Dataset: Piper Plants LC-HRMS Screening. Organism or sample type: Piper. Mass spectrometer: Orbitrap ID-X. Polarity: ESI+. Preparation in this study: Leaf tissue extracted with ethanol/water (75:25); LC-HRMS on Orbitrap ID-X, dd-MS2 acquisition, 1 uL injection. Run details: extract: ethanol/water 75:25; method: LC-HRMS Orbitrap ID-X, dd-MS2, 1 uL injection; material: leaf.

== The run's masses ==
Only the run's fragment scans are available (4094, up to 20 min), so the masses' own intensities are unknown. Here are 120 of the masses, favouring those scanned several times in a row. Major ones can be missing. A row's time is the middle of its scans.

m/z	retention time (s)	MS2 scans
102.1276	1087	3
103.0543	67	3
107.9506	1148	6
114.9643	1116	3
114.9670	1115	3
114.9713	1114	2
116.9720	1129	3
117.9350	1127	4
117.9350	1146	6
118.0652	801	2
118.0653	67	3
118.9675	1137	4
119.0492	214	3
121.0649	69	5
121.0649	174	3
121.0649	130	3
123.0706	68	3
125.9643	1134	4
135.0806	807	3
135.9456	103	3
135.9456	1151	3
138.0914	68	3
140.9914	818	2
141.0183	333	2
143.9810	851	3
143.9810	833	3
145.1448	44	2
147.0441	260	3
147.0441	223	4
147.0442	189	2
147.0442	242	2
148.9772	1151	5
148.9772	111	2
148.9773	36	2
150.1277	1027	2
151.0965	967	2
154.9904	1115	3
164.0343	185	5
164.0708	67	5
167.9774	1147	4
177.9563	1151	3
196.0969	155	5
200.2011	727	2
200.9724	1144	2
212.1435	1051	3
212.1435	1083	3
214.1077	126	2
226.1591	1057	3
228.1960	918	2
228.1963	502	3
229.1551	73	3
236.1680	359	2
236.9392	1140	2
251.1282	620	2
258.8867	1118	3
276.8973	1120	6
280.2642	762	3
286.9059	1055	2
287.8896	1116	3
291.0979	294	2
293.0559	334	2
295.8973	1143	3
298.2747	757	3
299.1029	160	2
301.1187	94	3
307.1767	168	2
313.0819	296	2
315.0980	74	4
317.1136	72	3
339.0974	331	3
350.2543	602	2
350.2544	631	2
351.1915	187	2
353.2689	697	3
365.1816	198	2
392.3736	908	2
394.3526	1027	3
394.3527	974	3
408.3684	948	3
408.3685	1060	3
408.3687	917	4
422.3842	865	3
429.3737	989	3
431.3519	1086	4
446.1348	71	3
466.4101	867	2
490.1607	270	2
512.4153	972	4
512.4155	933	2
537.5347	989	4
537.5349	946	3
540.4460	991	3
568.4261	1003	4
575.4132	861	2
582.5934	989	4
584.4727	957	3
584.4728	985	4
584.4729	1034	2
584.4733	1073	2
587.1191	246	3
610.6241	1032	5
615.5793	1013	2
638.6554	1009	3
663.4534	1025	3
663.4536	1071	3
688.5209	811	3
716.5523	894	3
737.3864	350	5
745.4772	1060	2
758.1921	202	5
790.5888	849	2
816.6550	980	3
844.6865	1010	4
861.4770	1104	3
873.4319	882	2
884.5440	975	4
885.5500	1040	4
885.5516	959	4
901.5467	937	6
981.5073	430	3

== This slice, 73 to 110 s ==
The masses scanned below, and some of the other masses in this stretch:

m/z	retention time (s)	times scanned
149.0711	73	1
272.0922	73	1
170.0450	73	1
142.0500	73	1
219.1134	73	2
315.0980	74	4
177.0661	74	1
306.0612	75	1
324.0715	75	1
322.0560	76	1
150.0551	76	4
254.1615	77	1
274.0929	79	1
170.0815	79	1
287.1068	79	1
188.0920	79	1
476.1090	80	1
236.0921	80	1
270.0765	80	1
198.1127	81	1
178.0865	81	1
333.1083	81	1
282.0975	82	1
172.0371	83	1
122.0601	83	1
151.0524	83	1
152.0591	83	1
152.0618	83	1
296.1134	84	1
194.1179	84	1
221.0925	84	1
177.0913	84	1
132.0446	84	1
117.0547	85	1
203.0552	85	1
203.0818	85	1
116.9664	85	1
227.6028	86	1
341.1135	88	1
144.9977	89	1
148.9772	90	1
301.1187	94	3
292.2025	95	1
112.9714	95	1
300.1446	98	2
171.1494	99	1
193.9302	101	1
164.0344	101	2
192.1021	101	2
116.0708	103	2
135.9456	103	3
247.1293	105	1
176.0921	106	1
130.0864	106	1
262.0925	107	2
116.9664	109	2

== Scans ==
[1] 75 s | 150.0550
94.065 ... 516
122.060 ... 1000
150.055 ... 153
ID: Ion formula C8H8NO2+; adduct and structure open. (p = 1.00). Class: Pyridines and derivatives.
Peaks:
  94.065 = C6H8N+ (loss of C2O2)
  122.060 = C7H8NO+ (loss of CO)
  150.055 = C8H8NO2+ (precursor)

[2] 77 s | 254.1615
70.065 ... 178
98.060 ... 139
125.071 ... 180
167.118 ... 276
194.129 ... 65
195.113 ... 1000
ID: Likely formula C11H19N5O2 ([M+H]+, ion C11H20N5O2+). (p = 0.96). Class: Carboxylic acids and derivatives.
Possible structures for C11H19N5O2 [M+H]+ (probability):
  0.51 Verpacamide A, NC(N)=NCCCC1NC(=O)C2CCCN2C1=O
  0.49 none of these
Peaks:
  70.065 = C4H8N+ (loss of C7H12N4O2)
  98.060 = C5H8NO+ (loss of C6H12N4O)
  125.071 = C6H9N2O+ (loss of C5H11N3O)
  167.118 = C9H15N2O+ (loss of C2H5N3O)
  194.129 = C10H16N3O+ (loss of CH4N2O)
  195.113 = C10H15N2O2+ (loss of CH5N3)

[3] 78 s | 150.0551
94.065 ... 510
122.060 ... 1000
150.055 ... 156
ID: Ion formula C8H8NO2+; adduct and structure open. (p = 1.00).
Peaks:
  94.065 = C6H8N+ (loss of C2O2)
  122.060 = C7H8NO+ (loss of CO)
  150.055 = C8H8NO2+ (precursor)

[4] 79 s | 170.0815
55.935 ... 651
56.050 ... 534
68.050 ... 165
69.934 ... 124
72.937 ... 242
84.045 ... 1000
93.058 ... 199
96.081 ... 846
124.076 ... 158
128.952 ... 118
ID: Ion formula C8H12NO3+; adduct and structure open. (p = 0.99).
Possible structures for C8H11NO3 [M+H]+ (probability):
  0.10 prop-2-enyl (2S)-5-oxopyrrolidine-2-carboxylate, C=CCOC(=O)C1CCC(=O)N1
  0.08 1-cyclopropyl-5-oxopyrrolidine-2-carboxylic acid, O=C(O)C1CCC(=O)N1C1CC1
  0.82 none of these
Peaks:
  56.050 = C3H6N+ (loss of C5H6O3)
  68.050 = C4H6N+ (loss of C4H6O3)
  84.045 = C4H6NO+ (loss of C4H6O2)
  93.058 = C6H7N+•
  96.081 = C6H10N+ (loss of C2H2O3)
  124.076 = C7H10NO+ (loss of CH2O2)

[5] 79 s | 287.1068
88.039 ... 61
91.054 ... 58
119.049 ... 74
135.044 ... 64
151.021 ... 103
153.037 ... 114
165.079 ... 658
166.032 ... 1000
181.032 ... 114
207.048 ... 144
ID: Likely formula C12H18N2O4S ([M+H]+, ion C12H19N2O4S+). (p = 0.91). Class: Carboxylic acids and derivatives.
Peaks:
  88.039 = C3H6NO2+ (loss of C9H13NO2S)
  91.054 = C7H7+ (loss of C5H12N2O4S)
  119.049 = C8H7O+ (loss of C4H12N2O3S)
  135.044 = C8H7O2+ (loss of C4H12N2O2S)
  151.021 = C8H7OS+ (loss of C4H12N2O3)
  153.037 = C8H9OS+ (loss of C4H10N2O3)
  165.079 = C9H11NO2+•
  166.032 = C8H8NOS+ (loss of C4H11NO3)
  181.032 = C9H9O2S+ (loss of C3H10N2O2)
  207.048 = C11H11O2S+

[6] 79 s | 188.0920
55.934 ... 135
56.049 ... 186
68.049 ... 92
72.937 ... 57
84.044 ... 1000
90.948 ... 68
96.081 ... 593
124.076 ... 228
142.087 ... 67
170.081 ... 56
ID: Ion formula C8H14NO4+; adduct and structure open. (p = 1.00). Class: Carboxylic acids and derivatives.
Peaks:
  56.049 = C3H6N+ (loss of C5H8O4)
  68.049 = C4H6N+ (loss of C4H8O4)
  84.044 = C4H6NO+ (loss of C4H8O3)
  96.081 = C6H10N+ (loss of C2H4O4)
  124.076 = C7H10NO+ (loss of CH2O2 + H2O)
  142.087 = C7H12NO2+ (loss of CH2O2)
  170.081 = C8H12NO3+ (loss of H2O)

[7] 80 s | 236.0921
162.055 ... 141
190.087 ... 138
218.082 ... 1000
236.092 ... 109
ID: Likely formula C12H13NO4 ([M+H]+, ion C12H14NO4+). (p = 0.79).
Peaks:
  162.055 = C9H8NO2+ (loss of C3H6O2)
  190.087 = C11H12NO2+ (loss of CH2O2)
  218.082 = C12H12NO3+ (loss of H2O)
  236.092 = C12H14NO4+ (precursor)

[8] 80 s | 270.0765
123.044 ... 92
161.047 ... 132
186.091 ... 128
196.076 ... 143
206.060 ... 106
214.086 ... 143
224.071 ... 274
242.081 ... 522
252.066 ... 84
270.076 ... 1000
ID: Likely formula C15H11NO4 ([M+H]+, ion C15H12NO4+). (p = 0.82).
Possible structures for C15H11NO4 [M+H]+ (probability):
  0.13 O=C1Nc2ccc(O)cc2C1=Cc1ccc(O)c(O)c1
  0.11 4-(3,4-dihydroxyphenyl)isoquinoline-7,8-diol, Oc1ccc(-c2cncc3c(O)c(O)ccc23)cc1O
  0.76 none of these
Peaks:
  123.044 = C7H7O2+ (loss of C8H5NO2)
  161.047 = C9H7NO2+•
  186.091 = C12H12NO+ (loss of C3O3)
  196.076 = C13H10NO+ (loss of C2H2O3)
  206.060 = C14H8NO+ (loss of CH2O2 + H2O)
  214.086 = C13H12NO2+ (loss of C2O2)
  224.071 = C14H10NO2+ (loss of CH2O2)
  242.081 = C14H12NO3+ (loss of CO)
  252.066 = C15H10NO3+ (loss of H2O)
  270.076 = C15H12NO4+ (precursor)

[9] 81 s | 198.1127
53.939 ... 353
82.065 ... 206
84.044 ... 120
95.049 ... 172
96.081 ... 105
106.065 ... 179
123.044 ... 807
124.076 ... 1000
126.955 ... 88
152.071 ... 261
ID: Likely formula C10H15NO3 ([M+H]+, ion C10H16NO3+). (p = 0.98).
Peaks:
  82.065 = C5H8N+ (loss of C5H8O3)
  84.044 = C4H6NO+ (loss of C6H10O2)
  95.049 = C6H7O+ (loss of C4H9NO2)
  96.081 = C6H10N+ (loss of C4H6O3)
  106.065 = C7H8N+ (loss of C3H8O3)
  123.044 = C7H7O2+ (loss of C3H9NO)
  124.076 = C7H10NO+ (loss of C3H6O2)
  152.071 = C8H10NO2+ (loss of C2H6O)

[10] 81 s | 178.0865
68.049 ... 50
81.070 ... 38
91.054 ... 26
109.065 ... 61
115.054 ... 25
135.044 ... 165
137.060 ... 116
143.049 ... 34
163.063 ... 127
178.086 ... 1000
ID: Ion formula C10H12NO2+; adduct and structure open. (p = 1.00).
Peaks:
  68.049 = C4H6N+ (loss of C6H6O2)
  81.070 = C6H9+ (loss of C4H3NO2)
  91.054 = C7H7+ (loss of C3H5NO2)
  109.065 = C7H9O+ (loss of C3H3NO)
  115.054 = C9H7+ (loss of CH5NO2)
  135.044 = C8H7O2+ (loss of C2H5N)
  137.060 = C8H9O2+ (loss of C2H3N)
  143.049 = C10H7O+ (loss of H2O + NH3)
  163.063 = C9H9NO2+•
  178.086 = C10H12NO2+ (precursor)

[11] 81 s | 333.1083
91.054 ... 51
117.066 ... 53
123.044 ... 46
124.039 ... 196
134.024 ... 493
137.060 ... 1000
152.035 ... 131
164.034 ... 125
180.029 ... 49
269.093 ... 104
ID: Tentative composition C16H17N2O6+. (p = 0.78).
Peaks:
  91.054 = C7H7+
  117.066 = C4H9N2O2+
  123.044 = C7H7O2+
  124.039 = C6H6NO2+
  134.024 = C7H4NO2+ (loss of C9H13NO4)
  137.060 = C8H9O2+ (loss of C8H8N2O4)
  152.035 = C7H6NO3+ (loss of C9H11NO3)
  164.034 = C8H6NO3+ (loss of C8H11NO3)
  180.029 = C8H6NO4+ (loss of C8H11NO2)
  269.093 = C15H13N2O3+ (loss of CH2O2 + H2O)

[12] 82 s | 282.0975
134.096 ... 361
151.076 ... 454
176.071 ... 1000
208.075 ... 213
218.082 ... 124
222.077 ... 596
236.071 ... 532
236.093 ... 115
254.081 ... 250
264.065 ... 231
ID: Likely formula C13H15NO6 ([M+H]+, ion C13H16NO6+). (p = 0.88).
Peaks:
  134.096 = C9H12N+ (loss of C4H4O6)
  151.076 = C9H11O2+ (loss of C4H5NO4)
  176.071 = C10H10NO2+ (loss of C3H6O4)
  222.077 = C11H12NO4+ (loss of C2H4O2)

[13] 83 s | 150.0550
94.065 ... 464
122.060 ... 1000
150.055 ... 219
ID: Ion formula C8H8NO2+; adduct and structure open. (p = 1.00).
Possible structures for C8H9NO3 [M+H-H2O]+ (probability):
  0.16 Pyridoxal, Cc1ncc(CO)c(C=O)c1O
  0.84 none of these
Peaks:
  94.065 = C6H8N+ (loss of C2O2)
  122.060 = C7H8NO+ (loss of CO)
  150.055 = C8H8NO2+ (precursor)

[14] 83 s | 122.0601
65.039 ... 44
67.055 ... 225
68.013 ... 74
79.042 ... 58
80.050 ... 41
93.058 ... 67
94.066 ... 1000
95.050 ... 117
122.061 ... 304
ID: Ion formula C7H8NO+; adduct and structure open. (p = 1.00).
Peaks:
  65.039 = C5H5+ (loss of C2H3NO)
  67.055 = C5H7+ (loss of C2HNO)
  68.013 = C3H2NO+ (loss of C4H6)
  80.050 = C5H6N+ (loss of C2H2O)
  94.066 = C6H8N+ (loss of CO)
  95.050 = C6H7O+ (loss of HCN)
  122.061 = C7H8NO+ (precursor)

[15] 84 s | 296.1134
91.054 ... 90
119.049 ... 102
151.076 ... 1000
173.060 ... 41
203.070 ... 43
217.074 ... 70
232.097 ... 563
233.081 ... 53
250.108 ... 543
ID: Likely formula C14H17NO6 ([M+H]+, ion C14H18NO6+). (p = 0.98).
Peaks:
  91.054 = C7H7+
  119.049 = C8H7O+ (loss of C6H11NO5)
  151.076 = C9H11O2+ (loss of C5H7NO4)
  173.060 = C11H9O2+ (loss of C3H9NO4)
  203.070 = C12H11O3+ (loss of C2H7NO3)
  232.097 = C13H14NO3+ (loss of CH2O2 + H2O)
  233.081 = C13H13O4+ (loss of CH5NO2)
  250.108 = C13H16NO4+ (loss of CH2O2)

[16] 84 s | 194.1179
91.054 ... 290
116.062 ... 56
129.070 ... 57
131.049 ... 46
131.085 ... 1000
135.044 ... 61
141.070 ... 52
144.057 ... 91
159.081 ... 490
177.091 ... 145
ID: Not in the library, but it fragments like Salsolinol (CC1NCCc2cc(O)c(O)cc21) offset by +14.0157 = +CH2. Likely C11H15NO2, observed as [M+H]+. Probably one more CH2 (methylated form or homolog); the site is not known. The scaffold is a hypothesis.
Peaks:
  91.054 = C7H7+ (loss of C4H9NO2)
  129.070 = C10H9+
  131.085 = C10H11+ (loss of CH5NO2)
  135.044 = C8H7O2+ (loss of C3H9N)
  141.070 = C11H9+ (loss of 2 H2O + NH3)
  159.081 = C11H11O+ (loss of H2O + NH3)
  177.091 = C11H13O2+ (loss of NH3)

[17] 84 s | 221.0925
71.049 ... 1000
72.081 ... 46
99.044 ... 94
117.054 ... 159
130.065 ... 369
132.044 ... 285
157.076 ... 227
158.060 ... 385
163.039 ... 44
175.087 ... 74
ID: Likely formula C11H12N2O3 ([M+H]+, ion C11H13N2O3+). (p = 0.84).
Possible structures for C11H12N2O3 [M+H]+ (probability):
  0.44 Oxindolylalanine, NC(CC1C(=O)Nc2ccccc21)C(=O)O
  0.06 O=CC1CC2(O)c3ccccc3NC2(O)N1
  0.03 2-amino-3-(3-hydroxyindol-3-yl)propanoic acid, NC(CC1(O)C=Nc2ccccc21)C(=O)O
  0.47 none of these
Peaks:
  71.049 = C4H7O+ (loss of C7H6N2O2)
  99.044 = C5H7O2+ (loss of C6H6N2O)
  117.054 = C5H9O3+ (loss of C6H4N2)
  130.065 = C9H8N+ (loss of C2H5NO3)
  132.044 = C8H6NO+ (loss of C3H7NO2)
  157.076 = C10H9N2+ (loss of CH2O2 + H2O)
  158.060 = C10H8NO+ (loss of CH5NO2)
  163.039 = C9H7O3+ (loss of C2H6N2)
  175.087 = C10H11N2O+ (loss of CH2O2)

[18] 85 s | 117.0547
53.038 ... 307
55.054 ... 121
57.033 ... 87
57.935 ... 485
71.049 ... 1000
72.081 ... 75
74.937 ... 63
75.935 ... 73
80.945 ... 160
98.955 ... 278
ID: Ion formula C5H9O3+; adduct and structure open. May be an in-source fragment. (p = 0.94).
Peaks:
  53.038 = C4H5+ (loss of CH2O2 + H2O)
  55.054 = C4H7+ (loss of CH2O3)
  57.033 = C3H5O+ (loss of C2H4O2)
  71.049 = C4H7O+ (loss of CH2O2)

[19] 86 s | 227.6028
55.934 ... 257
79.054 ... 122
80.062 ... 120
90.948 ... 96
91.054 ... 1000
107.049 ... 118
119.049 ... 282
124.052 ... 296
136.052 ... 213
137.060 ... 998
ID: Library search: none. No formula scored well.

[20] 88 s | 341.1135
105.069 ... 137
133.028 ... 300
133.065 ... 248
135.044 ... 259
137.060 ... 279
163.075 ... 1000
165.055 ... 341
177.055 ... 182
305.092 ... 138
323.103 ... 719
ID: Likely formula C18H16N2O5 ([M+H]+, ion C18H17N2O5+). (p = 0.79).
Peaks:
  105.069 = C8H9+
  133.028 = C8H5O2+
  133.065 = C9H9O+
  135.044 = C8H7O2+
  137.060 = C8H9O2+
  163.075 = C10H11O2+ (loss of C8H6N2O3)
  165.055 = C9H9O3+ (loss of C9H8N2O2)
  177.055 = C10H9O3+ (loss of C8H8N2O2)
  305.092 = C18H13N2O3+ (loss of 2 H2O)
  323.103 = C18H15N2O4+ (loss of H2O)

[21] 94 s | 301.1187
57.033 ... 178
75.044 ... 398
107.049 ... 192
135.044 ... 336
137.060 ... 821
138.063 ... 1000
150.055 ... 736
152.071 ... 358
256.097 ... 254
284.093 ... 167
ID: Tentative composition C16H17N2O4+. (p = 0.79).
Possible structures for C16H16N2O4 [M+H]+ (probability):
  0.34 COc1cccc(C=NN=Cc2cccc(OC)c2O)c1O
  0.05 COc1ccc(O)c(C=NN=Cc2cc(OC)ccc2O)c1
  0.61 none of these
Peaks:
  57.033 = C3H5O+
  75.044 = C3H7O2+
  107.049 = C7H7O+ (loss of C9H10N2O3)
  135.044 = C8H7O2+ (loss of C8H10N2O2)
  137.060 = C8H9O2+ (loss of C8H8N2O2)
  150.055 = C8H8NO2+ (loss of C8H9NO2)
  152.071 = C8H10NO2+ (loss of C8H7NO2)
  256.097 = C15H14NO3+ (loss of CH3NO)

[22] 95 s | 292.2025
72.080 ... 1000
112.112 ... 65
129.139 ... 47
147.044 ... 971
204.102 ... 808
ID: Likely formula C16H25N3O2 ([M+H]+, ion C16H26N3O2+). (p = 0.96).
Possible structures for C16H25N3O2 [M+H]+ (probability):
  0.19 NCCCCNCCCNC(=O)C=Cc1ccc(O)cc1 (in silico)
  0.13 p-Coumaroyl spermidine, NCCCNCCCCNC(=O)C=Cc1ccc(O)cc1
  0.68 none of these
Peaks:
  72.080 = C4H10N+
  112.112 = C7H14N+ (loss of C9H12N2O2)
  129.139 = C7H17N2+ (loss of C9H9NO2)
  147.044 = C9H7O2+ (loss of C7H19N3)
  204.102 = C12H14NO2+ (loss of C4H12N2)

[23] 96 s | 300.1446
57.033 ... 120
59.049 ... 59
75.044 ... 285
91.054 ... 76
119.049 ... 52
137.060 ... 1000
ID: Ion formula C14H22NO6+; adduct and structure open. (p = 1.00).
Peaks:
  57.033 = C3H5O+
  59.049 = C3H7O+
  75.044 = C3H7O2+
  91.054 = C7H7+
  119.049 = C8H7O+ (loss of C6H15NO5)
  137.060 = C8H9O2+ (loss of C6H13NO4)

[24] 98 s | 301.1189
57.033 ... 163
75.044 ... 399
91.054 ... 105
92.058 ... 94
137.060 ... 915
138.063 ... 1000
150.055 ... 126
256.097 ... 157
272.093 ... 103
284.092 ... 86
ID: Tentative composition C16H17N2O4+. (p = 0.71).
Peaks:
  57.033 = C3H5O+
  75.044 = C3H7O2+
  91.054 = C7H7+
  137.060 = C8H9O2+ (loss of C8H8N2O2)
  150.055 = C8H8NO2+ (loss of C8H9NO2)
  256.097 = C15H14NO3+ (loss of CH3NO)
  284.092 = C16H14NO4+ (loss of NH3)

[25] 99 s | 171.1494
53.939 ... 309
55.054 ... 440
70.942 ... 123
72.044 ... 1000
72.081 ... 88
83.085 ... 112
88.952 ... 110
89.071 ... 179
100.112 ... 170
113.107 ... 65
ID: Likely formula C9H18N2O ([M+H]+, ion C9H19N2O+). (p = 0.92).
Possible structures for C9H18N2O [M+H]+ (probability):
  0.32 3-Cyclohexyl-1,1-dimethylurea, CN(C)C(=O)NC1CCCCC1
  0.68 none of these
Peaks:
  55.054 = C4H7+ (loss of C5H12N2O)
  72.044 = C3H6NO+ (loss of C6H13N)
  72.081 = C4H10N+ (loss of C5H9NO)
  83.085 = C6H11+ (loss of C3H8N2O)
  89.071 = C3H9N2O+ (loss of C6H10)
  100.112 = C6H14N+ (loss of C3H5NO)
  113.107 = C6H13N2+ (loss of C3H6O)

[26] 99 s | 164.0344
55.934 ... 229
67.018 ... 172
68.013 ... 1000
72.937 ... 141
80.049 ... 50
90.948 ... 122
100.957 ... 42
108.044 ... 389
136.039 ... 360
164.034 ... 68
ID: Ion formula C8H6NO3+; adduct and structure open. (p = 0.92).
Peaks:
  67.018 = C4H3O+ (loss of C4H3NO2)
  68.013 = C3H2NO+ (loss of C5H4O2)
  80.049 = C5H6N+ (loss of C3O3)
  108.044 = C6H6NO+ (loss of C2O2)
  136.039 = C7H6NO2+ (loss of CO)
  164.034 = C8H6NO3+ (precursor)

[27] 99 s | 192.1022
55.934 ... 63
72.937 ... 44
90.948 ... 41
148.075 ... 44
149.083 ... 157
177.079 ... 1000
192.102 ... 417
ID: Ion formula C11H14NO2+; adduct and structure open. (p = 0.99).
Peaks:
  148.075 = C9H10NO+ (loss of C2H4O)
  149.083 = C9H11NO+•
  177.079 = C10H11NO2+•
  192.102 = C11H14NO2+ (precursor)

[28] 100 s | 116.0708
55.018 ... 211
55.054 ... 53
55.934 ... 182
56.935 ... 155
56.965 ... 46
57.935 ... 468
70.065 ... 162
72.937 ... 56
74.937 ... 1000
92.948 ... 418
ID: Ion formula C5H10NO2+; adduct and structure open. Much of the strong signal is not assigned to this ion.

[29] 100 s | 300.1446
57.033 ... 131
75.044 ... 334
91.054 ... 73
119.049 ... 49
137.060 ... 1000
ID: Ion formula C14H22NO6+; adduct and structure open. (p = 1.00).
Peaks:
  57.033 = C3H5O+
  75.044 = C3H7O2+
  91.054 = C7H7+
  119.049 = C8H7O+ (loss of C6H15NO5)
  137.060 = C8H9O2+ (loss of C6H13NO4)

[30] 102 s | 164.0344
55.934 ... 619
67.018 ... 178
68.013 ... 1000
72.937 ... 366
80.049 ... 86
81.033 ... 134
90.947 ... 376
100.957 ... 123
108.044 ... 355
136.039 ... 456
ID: Ion formula C8H6NO3+; adduct and structure open. (p = 0.92).
Peaks:
  67.018 = C4H3O+ (loss of C4H3NO2)
  68.013 = C3H2NO+ (loss of C5H4O2)
  80.049 = C5H6N+ (loss of C3O3)
  81.033 = C5H5O+ (loss of C3HNO2)
  108.044 = C6H6NO+ (loss of C2O2)
  136.039 = C7H6NO2+ (loss of CO)

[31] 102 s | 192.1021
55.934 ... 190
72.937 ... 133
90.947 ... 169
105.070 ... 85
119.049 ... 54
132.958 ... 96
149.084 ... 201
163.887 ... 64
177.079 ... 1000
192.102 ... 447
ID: Ion formula C11H14NO2+; adduct and structure open. (p = 0.99).
Peaks:
  105.070 = C8H9+ (loss of C3H5NO2)
  119.049 = C8H7O+ (loss of C3H7NO)
  149.084 = C9H11NO+•
  177.079 = C10H11NO2+•
  192.102 = C11H14NO2+ (precursor)

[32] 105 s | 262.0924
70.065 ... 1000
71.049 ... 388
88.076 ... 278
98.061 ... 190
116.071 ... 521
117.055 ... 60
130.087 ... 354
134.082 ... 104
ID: Likely formula C10H15NO7 ([M+H]+, ion C10H16NO7+). (p = 0.98).
Peaks:
  70.065 = C4H8N+ (loss of C6H8O7)
  71.049 = C4H7O+ (loss of C6H9NO6)
  88.076 = C4H10NO+ (loss of C6H6O6)
  98.061 = C5H8NO+ (loss of C5H8O6)
  116.071 = C5H10NO2+ (loss of C5H6O5)
  117.055 = C5H9O3+ (loss of C5H7NO4)
  130.087 = C6H12NO2+ (loss of C4H4O5)

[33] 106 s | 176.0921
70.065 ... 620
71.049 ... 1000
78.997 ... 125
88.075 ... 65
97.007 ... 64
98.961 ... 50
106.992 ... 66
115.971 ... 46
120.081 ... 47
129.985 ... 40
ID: Likely formula C7H13NO4 ([M+H]+, ion C7H14NO4+). (p = 0.96).
Possible structures for C7H13NO4 [M+H]+ (probability):
  0.14 5-acetamido-2-hydroxypentanoic acid, CC(=O)NCCCC(O)C(=O)O
  0.08 2-acetamido-5-hydroxypentanoic acid, CC(=O)NC(CCCO)C(=O)O (in silico)
  0.78 none of these
Peaks:
  70.065 = C4H8N+ (loss of C3H6O4)
  71.049 = C4H7O+ (loss of C3H7NO3)
  88.075 = C4H10NO+ (loss of C3H4O3)

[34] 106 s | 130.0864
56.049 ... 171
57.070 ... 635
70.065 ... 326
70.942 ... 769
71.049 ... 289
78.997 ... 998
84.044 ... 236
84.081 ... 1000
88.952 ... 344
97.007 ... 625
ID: Likely formula C6H11NO2 ([M+H]+, ion C6H12NO2+). Much of the strong signal is not assigned to this ion.

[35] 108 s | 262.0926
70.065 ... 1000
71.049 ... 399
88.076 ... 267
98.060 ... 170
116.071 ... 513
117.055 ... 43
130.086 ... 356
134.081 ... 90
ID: Likely formula C10H15NO7 ([M+H]+, ion C10H16NO7+). (p = 0.98). Class: Carboxylic acids and derivatives.
Peaks:
  70.065 = C4H8N+ (loss of C6H8O7)
  71.049 = C4H7O+ (loss of C6H9NO6)
  88.076 = C4H10NO+ (loss of C6H6O6)
  98.060 = C5H8NO+ (loss of C5H8O6)
  116.071 = C5H10NO2+ (loss of C5H6O5)
  117.055 = C5H9O3+ (loss of C5H7NO4)
  130.086 = C6H12NO2+ (loss of C4H4O5)
  134.081 = C5H12NO3+ (loss of C5H4O4)

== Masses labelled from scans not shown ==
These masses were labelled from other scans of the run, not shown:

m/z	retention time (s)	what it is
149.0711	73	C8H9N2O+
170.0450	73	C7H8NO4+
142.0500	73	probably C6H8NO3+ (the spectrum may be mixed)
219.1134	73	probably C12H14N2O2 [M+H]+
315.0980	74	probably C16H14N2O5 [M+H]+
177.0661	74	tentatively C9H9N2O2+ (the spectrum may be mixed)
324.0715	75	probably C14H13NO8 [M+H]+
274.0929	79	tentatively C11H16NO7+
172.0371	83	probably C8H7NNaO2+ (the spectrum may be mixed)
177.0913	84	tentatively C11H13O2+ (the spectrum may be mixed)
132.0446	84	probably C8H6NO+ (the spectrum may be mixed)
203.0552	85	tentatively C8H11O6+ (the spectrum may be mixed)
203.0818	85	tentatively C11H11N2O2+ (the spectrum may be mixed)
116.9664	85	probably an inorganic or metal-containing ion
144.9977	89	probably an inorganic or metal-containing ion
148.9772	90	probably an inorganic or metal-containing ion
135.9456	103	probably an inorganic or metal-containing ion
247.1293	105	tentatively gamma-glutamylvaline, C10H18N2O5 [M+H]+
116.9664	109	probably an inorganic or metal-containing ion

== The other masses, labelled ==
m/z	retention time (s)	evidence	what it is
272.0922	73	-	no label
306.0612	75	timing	probably [M+H-H2O]+ of the molecule that gives 324.0715 (C14H13NO8)
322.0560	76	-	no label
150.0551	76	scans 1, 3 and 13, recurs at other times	C8H8NO2+ (perhaps background, or a peak's tail)
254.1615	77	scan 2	probably C11H19N5O2 [M+H]+
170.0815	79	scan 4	C8H12NO3+
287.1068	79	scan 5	probably C12H18N2O4S [M+H]+
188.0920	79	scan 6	C8H14NO4+
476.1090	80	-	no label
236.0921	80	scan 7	probably C12H13NO4 [M+H]+
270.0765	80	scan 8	probably C15H11NO4 [M+H]+
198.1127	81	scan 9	probably C10H15NO3 [M+H]+
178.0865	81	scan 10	C10H12NO2+
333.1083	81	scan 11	tentatively C16H17N2O6+
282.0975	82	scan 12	probably C13H15NO6 [M+H]+
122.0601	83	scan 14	C7H8NO+
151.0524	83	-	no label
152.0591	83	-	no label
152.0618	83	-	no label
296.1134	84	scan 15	probably C14H17NO6 [M+H]+
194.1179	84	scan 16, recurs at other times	probably C11H15NO2 [M+H]+ (perhaps background, or a peak's tail)
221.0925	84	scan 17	probably C11H12N2O3 [M+H]+
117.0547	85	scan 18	C5H9O3+
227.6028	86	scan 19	no label
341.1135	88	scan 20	probably C18H16N2O5 [M+H]+
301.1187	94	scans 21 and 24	tentatively C16H17N2O4+
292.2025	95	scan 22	probably C16H25N3O2 [M+H]+
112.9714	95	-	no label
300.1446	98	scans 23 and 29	C14H22NO6+
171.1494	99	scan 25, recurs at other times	probably C9H18N2O [M+H]+ (perhaps background, or a peak's tail)
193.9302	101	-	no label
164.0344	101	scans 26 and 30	C8H6NO3+
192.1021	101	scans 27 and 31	C11H14NO2+
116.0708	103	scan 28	probably C5H10NO2+ (the spectrum may be mixed)
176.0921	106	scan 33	probably C7H13NO4 [M+H]+
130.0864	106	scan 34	probably C6H11NO2 [M+H]+ (the spectrum may be mixed)
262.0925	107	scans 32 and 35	probably C10H15NO7 [M+H]+

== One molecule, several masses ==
- At 75 s, 2 masses probably come from one molecule, C14H13NO8: 324.0715 [M+H]+ and 306.0612 [M+H-H2O]+.